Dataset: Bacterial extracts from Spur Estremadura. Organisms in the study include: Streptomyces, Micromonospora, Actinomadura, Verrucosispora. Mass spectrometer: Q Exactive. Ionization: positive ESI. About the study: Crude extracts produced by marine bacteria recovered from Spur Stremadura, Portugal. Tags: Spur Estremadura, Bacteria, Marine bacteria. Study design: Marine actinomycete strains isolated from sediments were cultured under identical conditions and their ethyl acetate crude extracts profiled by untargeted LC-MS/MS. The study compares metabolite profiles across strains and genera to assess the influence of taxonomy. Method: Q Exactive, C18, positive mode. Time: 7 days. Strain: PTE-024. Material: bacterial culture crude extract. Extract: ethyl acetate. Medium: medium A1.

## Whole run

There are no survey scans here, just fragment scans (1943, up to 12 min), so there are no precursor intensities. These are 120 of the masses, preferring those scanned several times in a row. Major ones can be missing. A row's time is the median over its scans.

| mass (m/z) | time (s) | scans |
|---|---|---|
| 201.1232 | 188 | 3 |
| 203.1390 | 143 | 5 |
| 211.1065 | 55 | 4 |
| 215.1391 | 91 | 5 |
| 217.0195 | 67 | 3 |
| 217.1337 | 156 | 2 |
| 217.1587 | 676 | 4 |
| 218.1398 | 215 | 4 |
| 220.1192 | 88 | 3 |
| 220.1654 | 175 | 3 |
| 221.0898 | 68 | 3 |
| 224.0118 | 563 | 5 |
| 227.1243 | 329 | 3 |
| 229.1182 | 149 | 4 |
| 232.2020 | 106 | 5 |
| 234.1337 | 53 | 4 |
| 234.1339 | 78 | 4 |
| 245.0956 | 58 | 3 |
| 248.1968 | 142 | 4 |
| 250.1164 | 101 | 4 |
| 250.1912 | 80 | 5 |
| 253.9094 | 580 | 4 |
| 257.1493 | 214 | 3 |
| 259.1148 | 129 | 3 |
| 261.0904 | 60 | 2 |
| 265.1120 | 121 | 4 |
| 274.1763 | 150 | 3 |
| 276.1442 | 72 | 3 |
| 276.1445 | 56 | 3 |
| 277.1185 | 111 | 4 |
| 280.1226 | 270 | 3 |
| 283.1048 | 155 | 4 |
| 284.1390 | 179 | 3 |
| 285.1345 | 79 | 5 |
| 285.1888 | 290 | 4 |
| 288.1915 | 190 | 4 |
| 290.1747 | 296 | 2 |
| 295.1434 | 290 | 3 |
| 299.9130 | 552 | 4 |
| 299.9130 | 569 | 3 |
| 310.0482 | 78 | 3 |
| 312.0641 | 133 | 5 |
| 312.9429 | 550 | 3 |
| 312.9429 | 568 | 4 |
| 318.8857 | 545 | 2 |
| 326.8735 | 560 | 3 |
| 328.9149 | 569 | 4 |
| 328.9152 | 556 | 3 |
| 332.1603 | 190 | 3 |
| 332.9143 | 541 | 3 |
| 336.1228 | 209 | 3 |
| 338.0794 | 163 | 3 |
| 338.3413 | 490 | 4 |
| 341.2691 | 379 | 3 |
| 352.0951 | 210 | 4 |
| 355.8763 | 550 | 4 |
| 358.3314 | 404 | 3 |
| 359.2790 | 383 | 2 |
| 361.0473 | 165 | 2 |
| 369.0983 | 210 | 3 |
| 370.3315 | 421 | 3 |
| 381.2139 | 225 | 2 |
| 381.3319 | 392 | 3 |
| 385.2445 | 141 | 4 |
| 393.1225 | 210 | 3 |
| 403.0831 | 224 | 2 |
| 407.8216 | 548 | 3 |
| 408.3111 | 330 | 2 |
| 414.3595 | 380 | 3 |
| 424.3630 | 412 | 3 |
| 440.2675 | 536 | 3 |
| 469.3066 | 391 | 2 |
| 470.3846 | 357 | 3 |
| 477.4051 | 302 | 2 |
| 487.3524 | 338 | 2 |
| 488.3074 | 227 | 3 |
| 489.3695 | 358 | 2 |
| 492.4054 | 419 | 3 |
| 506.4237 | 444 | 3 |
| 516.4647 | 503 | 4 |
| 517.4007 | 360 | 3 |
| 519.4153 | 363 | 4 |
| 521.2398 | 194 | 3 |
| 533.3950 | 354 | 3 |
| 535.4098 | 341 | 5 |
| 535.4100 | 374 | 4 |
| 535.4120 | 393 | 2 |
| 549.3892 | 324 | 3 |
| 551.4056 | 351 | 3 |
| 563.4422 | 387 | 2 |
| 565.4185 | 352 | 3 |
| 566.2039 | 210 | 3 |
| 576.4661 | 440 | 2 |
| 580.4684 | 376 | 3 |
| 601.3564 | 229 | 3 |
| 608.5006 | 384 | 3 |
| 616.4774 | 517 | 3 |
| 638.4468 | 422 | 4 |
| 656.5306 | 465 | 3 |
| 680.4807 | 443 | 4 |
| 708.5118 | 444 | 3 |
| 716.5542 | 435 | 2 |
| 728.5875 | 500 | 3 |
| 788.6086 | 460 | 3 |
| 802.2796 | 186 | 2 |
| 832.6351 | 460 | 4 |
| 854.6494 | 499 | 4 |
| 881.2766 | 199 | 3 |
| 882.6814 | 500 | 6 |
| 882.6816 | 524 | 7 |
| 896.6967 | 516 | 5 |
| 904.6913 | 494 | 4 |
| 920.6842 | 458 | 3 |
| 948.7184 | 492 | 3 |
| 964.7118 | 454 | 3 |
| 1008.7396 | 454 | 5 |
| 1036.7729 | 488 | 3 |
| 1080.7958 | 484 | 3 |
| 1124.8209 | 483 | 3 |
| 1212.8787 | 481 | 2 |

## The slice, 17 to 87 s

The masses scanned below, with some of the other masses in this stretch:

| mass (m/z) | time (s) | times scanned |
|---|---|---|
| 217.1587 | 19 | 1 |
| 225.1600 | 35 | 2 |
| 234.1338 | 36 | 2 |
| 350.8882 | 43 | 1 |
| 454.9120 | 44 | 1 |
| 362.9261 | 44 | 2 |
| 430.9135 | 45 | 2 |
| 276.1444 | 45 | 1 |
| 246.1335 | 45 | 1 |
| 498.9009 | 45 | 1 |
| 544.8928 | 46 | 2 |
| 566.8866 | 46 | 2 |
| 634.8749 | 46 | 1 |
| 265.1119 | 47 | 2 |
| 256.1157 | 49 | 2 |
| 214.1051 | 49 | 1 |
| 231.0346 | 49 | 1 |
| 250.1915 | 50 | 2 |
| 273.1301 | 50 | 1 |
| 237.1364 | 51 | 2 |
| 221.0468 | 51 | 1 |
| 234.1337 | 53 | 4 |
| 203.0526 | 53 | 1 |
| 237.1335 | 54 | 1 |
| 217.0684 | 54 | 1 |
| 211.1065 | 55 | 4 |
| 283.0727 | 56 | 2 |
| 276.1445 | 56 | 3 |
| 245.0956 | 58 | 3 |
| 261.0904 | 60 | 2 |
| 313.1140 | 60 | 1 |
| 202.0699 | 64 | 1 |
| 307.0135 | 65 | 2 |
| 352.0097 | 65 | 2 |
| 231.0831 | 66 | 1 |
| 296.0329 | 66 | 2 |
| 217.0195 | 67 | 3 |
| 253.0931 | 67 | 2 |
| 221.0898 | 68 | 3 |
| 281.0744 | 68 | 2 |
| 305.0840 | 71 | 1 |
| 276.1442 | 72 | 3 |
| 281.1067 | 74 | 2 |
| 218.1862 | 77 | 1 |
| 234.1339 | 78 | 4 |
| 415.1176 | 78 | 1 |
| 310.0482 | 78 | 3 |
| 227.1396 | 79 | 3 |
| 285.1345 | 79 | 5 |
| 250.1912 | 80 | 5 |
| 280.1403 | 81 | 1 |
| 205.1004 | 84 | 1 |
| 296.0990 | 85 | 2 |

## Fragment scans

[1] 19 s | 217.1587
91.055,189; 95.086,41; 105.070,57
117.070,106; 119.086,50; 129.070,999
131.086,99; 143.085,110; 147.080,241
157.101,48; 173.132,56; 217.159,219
[M+H]+ of C15H20O; a weak lead is alpha-hexylcinnamaldehyde, CCCCCCC(C=O)=Cc1ccccc1 or something close to it. Class: Cinnamaldehydes.
Fragment ions: 91.055 C7H7+; 95.086 C7H11+; 105.070 C8H9+; 117.070 C9H9+; 119.086 C9H11+; 129.070 C10H9+; 131.086 C10H11+; 143.085 C11H11+; 147.080 C10H11O+; 157.101 C12H13+; 173.132 C13H17+; 217.159 precursor
Candidates for C15H20O [M+H]+, with the chance of each: 0.45 alpha-hexylcinnamaldehyde, CCCCCCC(C=O)=Cc1ccccc1; 0.55 other

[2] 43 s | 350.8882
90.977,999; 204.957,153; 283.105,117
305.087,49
Likely inorganic or metal-containing ion.

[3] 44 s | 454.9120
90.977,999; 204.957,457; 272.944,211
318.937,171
Likely inorganic or metal-containing ion.

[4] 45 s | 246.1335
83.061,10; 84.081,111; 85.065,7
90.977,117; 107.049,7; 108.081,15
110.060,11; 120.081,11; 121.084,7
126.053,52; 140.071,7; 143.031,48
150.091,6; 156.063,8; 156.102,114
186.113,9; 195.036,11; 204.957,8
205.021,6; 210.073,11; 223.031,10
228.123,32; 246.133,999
Tentative composition C11H20NO5+. This spectrum alone may not be enough to confirm it.
Fragment ions: 84.081 C5H10N+; 85.065 C5H9O+; 107.049 C7H7O+; 108.081 C7H10N+; 110.060 C6H8NO+; 120.081 C8H10N+; 140.071 C7H10NO2+; 150.091 C9H12NO+; 156.102 C8H14NO2+; 186.113 C9H16NO3+; 228.123 C11H18NO4+; 246.133 precursor

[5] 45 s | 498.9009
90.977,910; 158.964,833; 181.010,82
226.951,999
Likely salt cluster ion.

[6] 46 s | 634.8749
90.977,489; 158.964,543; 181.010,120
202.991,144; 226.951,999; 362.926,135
Likely salt cluster ion.

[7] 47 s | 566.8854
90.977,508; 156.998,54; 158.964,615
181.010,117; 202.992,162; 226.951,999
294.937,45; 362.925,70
Likely salt cluster ion.

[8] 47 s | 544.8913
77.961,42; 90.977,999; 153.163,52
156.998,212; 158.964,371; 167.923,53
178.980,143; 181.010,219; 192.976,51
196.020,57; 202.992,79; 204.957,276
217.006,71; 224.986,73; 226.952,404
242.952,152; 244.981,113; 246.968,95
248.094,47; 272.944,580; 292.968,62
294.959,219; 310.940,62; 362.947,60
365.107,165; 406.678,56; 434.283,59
Likely inorganic or metal-containing ion.

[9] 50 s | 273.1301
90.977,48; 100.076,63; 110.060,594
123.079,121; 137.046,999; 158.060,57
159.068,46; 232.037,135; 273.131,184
No formula scored well. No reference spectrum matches.

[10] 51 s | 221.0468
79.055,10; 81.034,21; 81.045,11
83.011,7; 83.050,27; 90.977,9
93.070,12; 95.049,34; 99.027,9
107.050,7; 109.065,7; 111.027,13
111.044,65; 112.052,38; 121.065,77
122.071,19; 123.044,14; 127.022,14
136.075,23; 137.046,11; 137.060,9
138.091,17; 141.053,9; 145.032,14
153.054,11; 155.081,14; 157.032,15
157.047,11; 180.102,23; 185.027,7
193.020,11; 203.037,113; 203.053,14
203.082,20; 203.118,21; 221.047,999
Neutral losses: H2O to 203.037, CH2O2 + H2O to 157.032. Ranked ion formulas (unconfirmed): C8H13O5S+ 0.69. If C8H13O5S+: assigned ions: 203.037 C8H11O4S+, 185.027 C8H9O3S+, 157.032 C7H9O2S+, 153.054 C8H9O3+, 145.032 C6H9O2S+, 137.060 C8H9O2+, 127.022 C6H7OS+, 123.044 C7H7O2+, 121.065 C8H9O+, 111.044 C6H7O2+, 111.027 C6H7S+, 109.065 C7H9O+, 107.050 C7H7O+, 99.027 C5H7S+, 95.049 C6H7O+, 93.070 C7H9+, 83.050 C5H7O+, 81.034 C5H5O+, 79.055 C6H7+. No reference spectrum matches.

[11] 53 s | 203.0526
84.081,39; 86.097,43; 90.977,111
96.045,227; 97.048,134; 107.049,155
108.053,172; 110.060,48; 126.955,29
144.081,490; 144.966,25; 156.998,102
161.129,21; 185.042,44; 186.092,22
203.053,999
Small ions: 110.060 C6H8NO+, 96.045 C5H6NO+. No formula scored well. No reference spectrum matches.

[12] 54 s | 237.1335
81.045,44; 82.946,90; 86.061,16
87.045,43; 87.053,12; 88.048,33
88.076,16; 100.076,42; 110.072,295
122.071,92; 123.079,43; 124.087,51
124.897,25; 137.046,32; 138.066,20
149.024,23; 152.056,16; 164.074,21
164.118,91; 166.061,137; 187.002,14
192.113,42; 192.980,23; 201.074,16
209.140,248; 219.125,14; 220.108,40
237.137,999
Neutral losses: NH3 to 220.108, CO to 209.140, CH3NO to 192.113. Ranked ion formulas (unconfirmed): C11H17N4O2+ 0.88. If C11H17N4O2+: fragments: 220.108 C11H14N3O2+, 219.125 C11H15N4O+, 209.140 C10H17N4O+, 192.113 C10H14N3O+, 166.061 C7H8N3O2+, 164.118 C9H14N3+, 138.066 C6H8N3O+, 137.046 C5H5N4O+, 124.087 C6H10N3+, 122.071 C6H8N3+, 110.072 C5H8N3+, 100.076 C5H10NO+, 88.076 C4H10NO+, 87.045 C4H7O2+, 86.061 C4H8NO+, 81.045 C4H5N2+. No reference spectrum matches.

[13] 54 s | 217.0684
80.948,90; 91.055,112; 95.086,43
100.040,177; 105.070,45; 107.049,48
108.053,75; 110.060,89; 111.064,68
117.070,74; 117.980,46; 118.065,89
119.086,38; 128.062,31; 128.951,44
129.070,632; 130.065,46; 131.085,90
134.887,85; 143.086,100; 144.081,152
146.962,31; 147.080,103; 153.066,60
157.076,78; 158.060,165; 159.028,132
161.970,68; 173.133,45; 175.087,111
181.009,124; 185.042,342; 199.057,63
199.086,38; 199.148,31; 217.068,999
Neutral losses: CH4O to 185.042. Small ions: 157.076 C10H9N2+, 153.066 C7H9N2O2+, 144.081 C10H10N+, 143.086 C11H11+, 131.085 C10H11+, 129.070 C10H9+, 119.086 C9H11+, 117.070 C9H9+, 105.070 C8H9+, 100.040 C4H6NO2+, 91.055 C7H7+. No formula scored well. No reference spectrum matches.

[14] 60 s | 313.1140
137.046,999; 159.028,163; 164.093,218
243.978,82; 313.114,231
Ranked ion formulas (unconfirmed): C12H17N4O6+ 0.11. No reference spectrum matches.

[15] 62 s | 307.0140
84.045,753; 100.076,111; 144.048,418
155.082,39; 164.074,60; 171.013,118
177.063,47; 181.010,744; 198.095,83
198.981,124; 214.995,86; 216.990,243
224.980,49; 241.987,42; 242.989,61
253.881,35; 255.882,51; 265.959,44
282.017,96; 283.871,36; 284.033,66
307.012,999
Small ions: 100.076 C5H10NO+, 84.045 C4H6NO+. No formula scored well. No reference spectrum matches.

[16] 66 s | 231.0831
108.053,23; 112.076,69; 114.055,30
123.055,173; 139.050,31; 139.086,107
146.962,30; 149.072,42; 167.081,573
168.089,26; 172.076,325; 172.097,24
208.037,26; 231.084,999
Small ions: 139.050 C6H7N2O2+. No formula scored well. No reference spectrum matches.

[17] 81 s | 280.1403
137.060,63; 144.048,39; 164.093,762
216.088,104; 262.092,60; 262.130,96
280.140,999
Likely formula C12H17N5O3 ([M+H]+, ion C12H18N5O3+).
Fragment ions: 137.060 C8H9O2+; 164.093 C7H10N5+; 216.088 C10H10N5O+; 262.130 C12H16N5O2+; 280.140 precursor

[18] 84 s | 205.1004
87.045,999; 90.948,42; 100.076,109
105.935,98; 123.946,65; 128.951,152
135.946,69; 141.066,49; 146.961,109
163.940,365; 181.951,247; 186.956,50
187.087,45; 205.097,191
Small ions: 100.076 C5H10NO+, 87.045 C4H7O2+. No formula scored well. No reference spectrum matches.

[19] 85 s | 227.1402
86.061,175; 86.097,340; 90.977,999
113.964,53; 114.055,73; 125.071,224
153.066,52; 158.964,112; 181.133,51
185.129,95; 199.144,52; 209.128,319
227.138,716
Likely formula C11H18N2O3 ([M+H]+, ion C11H19N2O3+).

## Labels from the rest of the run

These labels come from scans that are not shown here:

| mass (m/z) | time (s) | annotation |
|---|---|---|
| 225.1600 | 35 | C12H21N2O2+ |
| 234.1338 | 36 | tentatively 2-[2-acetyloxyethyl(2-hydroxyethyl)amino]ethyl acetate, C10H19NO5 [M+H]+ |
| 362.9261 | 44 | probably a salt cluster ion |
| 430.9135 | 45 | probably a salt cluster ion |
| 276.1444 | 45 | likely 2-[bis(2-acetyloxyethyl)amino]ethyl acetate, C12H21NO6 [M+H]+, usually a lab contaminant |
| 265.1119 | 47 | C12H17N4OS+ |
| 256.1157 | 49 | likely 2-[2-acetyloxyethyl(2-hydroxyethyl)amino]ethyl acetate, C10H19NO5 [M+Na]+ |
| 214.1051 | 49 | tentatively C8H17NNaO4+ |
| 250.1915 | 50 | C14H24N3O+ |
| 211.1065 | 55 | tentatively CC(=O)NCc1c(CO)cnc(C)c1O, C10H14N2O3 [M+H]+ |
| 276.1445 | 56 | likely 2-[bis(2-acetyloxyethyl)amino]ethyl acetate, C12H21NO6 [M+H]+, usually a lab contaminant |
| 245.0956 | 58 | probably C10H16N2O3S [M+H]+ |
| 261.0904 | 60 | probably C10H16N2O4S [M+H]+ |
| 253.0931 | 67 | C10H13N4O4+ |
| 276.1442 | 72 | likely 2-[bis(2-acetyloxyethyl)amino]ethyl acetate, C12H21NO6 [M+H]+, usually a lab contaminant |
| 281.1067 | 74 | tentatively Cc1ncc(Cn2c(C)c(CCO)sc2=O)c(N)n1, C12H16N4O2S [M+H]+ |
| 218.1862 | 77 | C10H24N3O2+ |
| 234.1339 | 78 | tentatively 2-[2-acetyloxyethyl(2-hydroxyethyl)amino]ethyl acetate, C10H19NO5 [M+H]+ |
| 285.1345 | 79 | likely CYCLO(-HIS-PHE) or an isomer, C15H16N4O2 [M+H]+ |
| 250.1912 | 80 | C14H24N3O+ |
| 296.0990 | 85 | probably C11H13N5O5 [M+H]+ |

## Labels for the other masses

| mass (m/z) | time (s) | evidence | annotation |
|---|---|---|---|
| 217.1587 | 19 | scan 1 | tentatively alpha-hexylcinnamaldehyde or an isomer, C15H20O [M+H]+ |
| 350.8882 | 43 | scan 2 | probably an inorganic or metal-containing ion |
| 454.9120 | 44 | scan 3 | probably an inorganic or metal-containing ion |
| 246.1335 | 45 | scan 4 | tentatively C11H20NO5+ |
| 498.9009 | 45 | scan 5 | probably a salt cluster ion |
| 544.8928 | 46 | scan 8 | probably an inorganic or metal-containing ion |
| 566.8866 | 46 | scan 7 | probably a salt cluster ion |
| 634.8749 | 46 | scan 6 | probably a salt cluster ion |
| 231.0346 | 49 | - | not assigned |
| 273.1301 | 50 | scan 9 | not assigned |
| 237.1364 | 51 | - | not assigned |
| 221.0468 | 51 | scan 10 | not assigned |
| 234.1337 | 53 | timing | probably [M+H]+ of the molecule that gives 256.1157 (C10H19NO5) |
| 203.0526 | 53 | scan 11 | not assigned |
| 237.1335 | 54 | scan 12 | not assigned |
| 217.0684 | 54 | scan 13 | not assigned |
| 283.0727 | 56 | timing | probably [M+Na]+ of the molecule that gives 261.0904 (C10H16N2O4S) |
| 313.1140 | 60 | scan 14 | not assigned |
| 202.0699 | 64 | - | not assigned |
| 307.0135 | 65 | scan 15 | not assigned |
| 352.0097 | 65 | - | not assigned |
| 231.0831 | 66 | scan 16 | not assigned |
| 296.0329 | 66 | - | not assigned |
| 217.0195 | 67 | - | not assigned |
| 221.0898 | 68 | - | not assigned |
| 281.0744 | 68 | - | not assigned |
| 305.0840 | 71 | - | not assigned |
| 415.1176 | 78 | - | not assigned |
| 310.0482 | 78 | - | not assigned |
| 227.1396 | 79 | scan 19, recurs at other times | probably C11H18N2O3 [M+H]+ (perhaps background, or a peak's tail) |
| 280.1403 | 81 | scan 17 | probably C12H17N5O3 [M+H]+ |
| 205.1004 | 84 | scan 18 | not assigned |

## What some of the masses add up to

- At 49 s, 2 masses probably come from one molecule, likely 2-[2-acetyloxyethyl(2-hydroxyethyl)amino]ethyl acetate (C10H19NO5): 256.1157 [M+Na]+ and 234.1337 [M+H]+.
- At 60 s, 2 masses probably come from one molecule, C10H16N2O4S: 261.0904 [M+H]+ and 283.0727 [M+Na]+.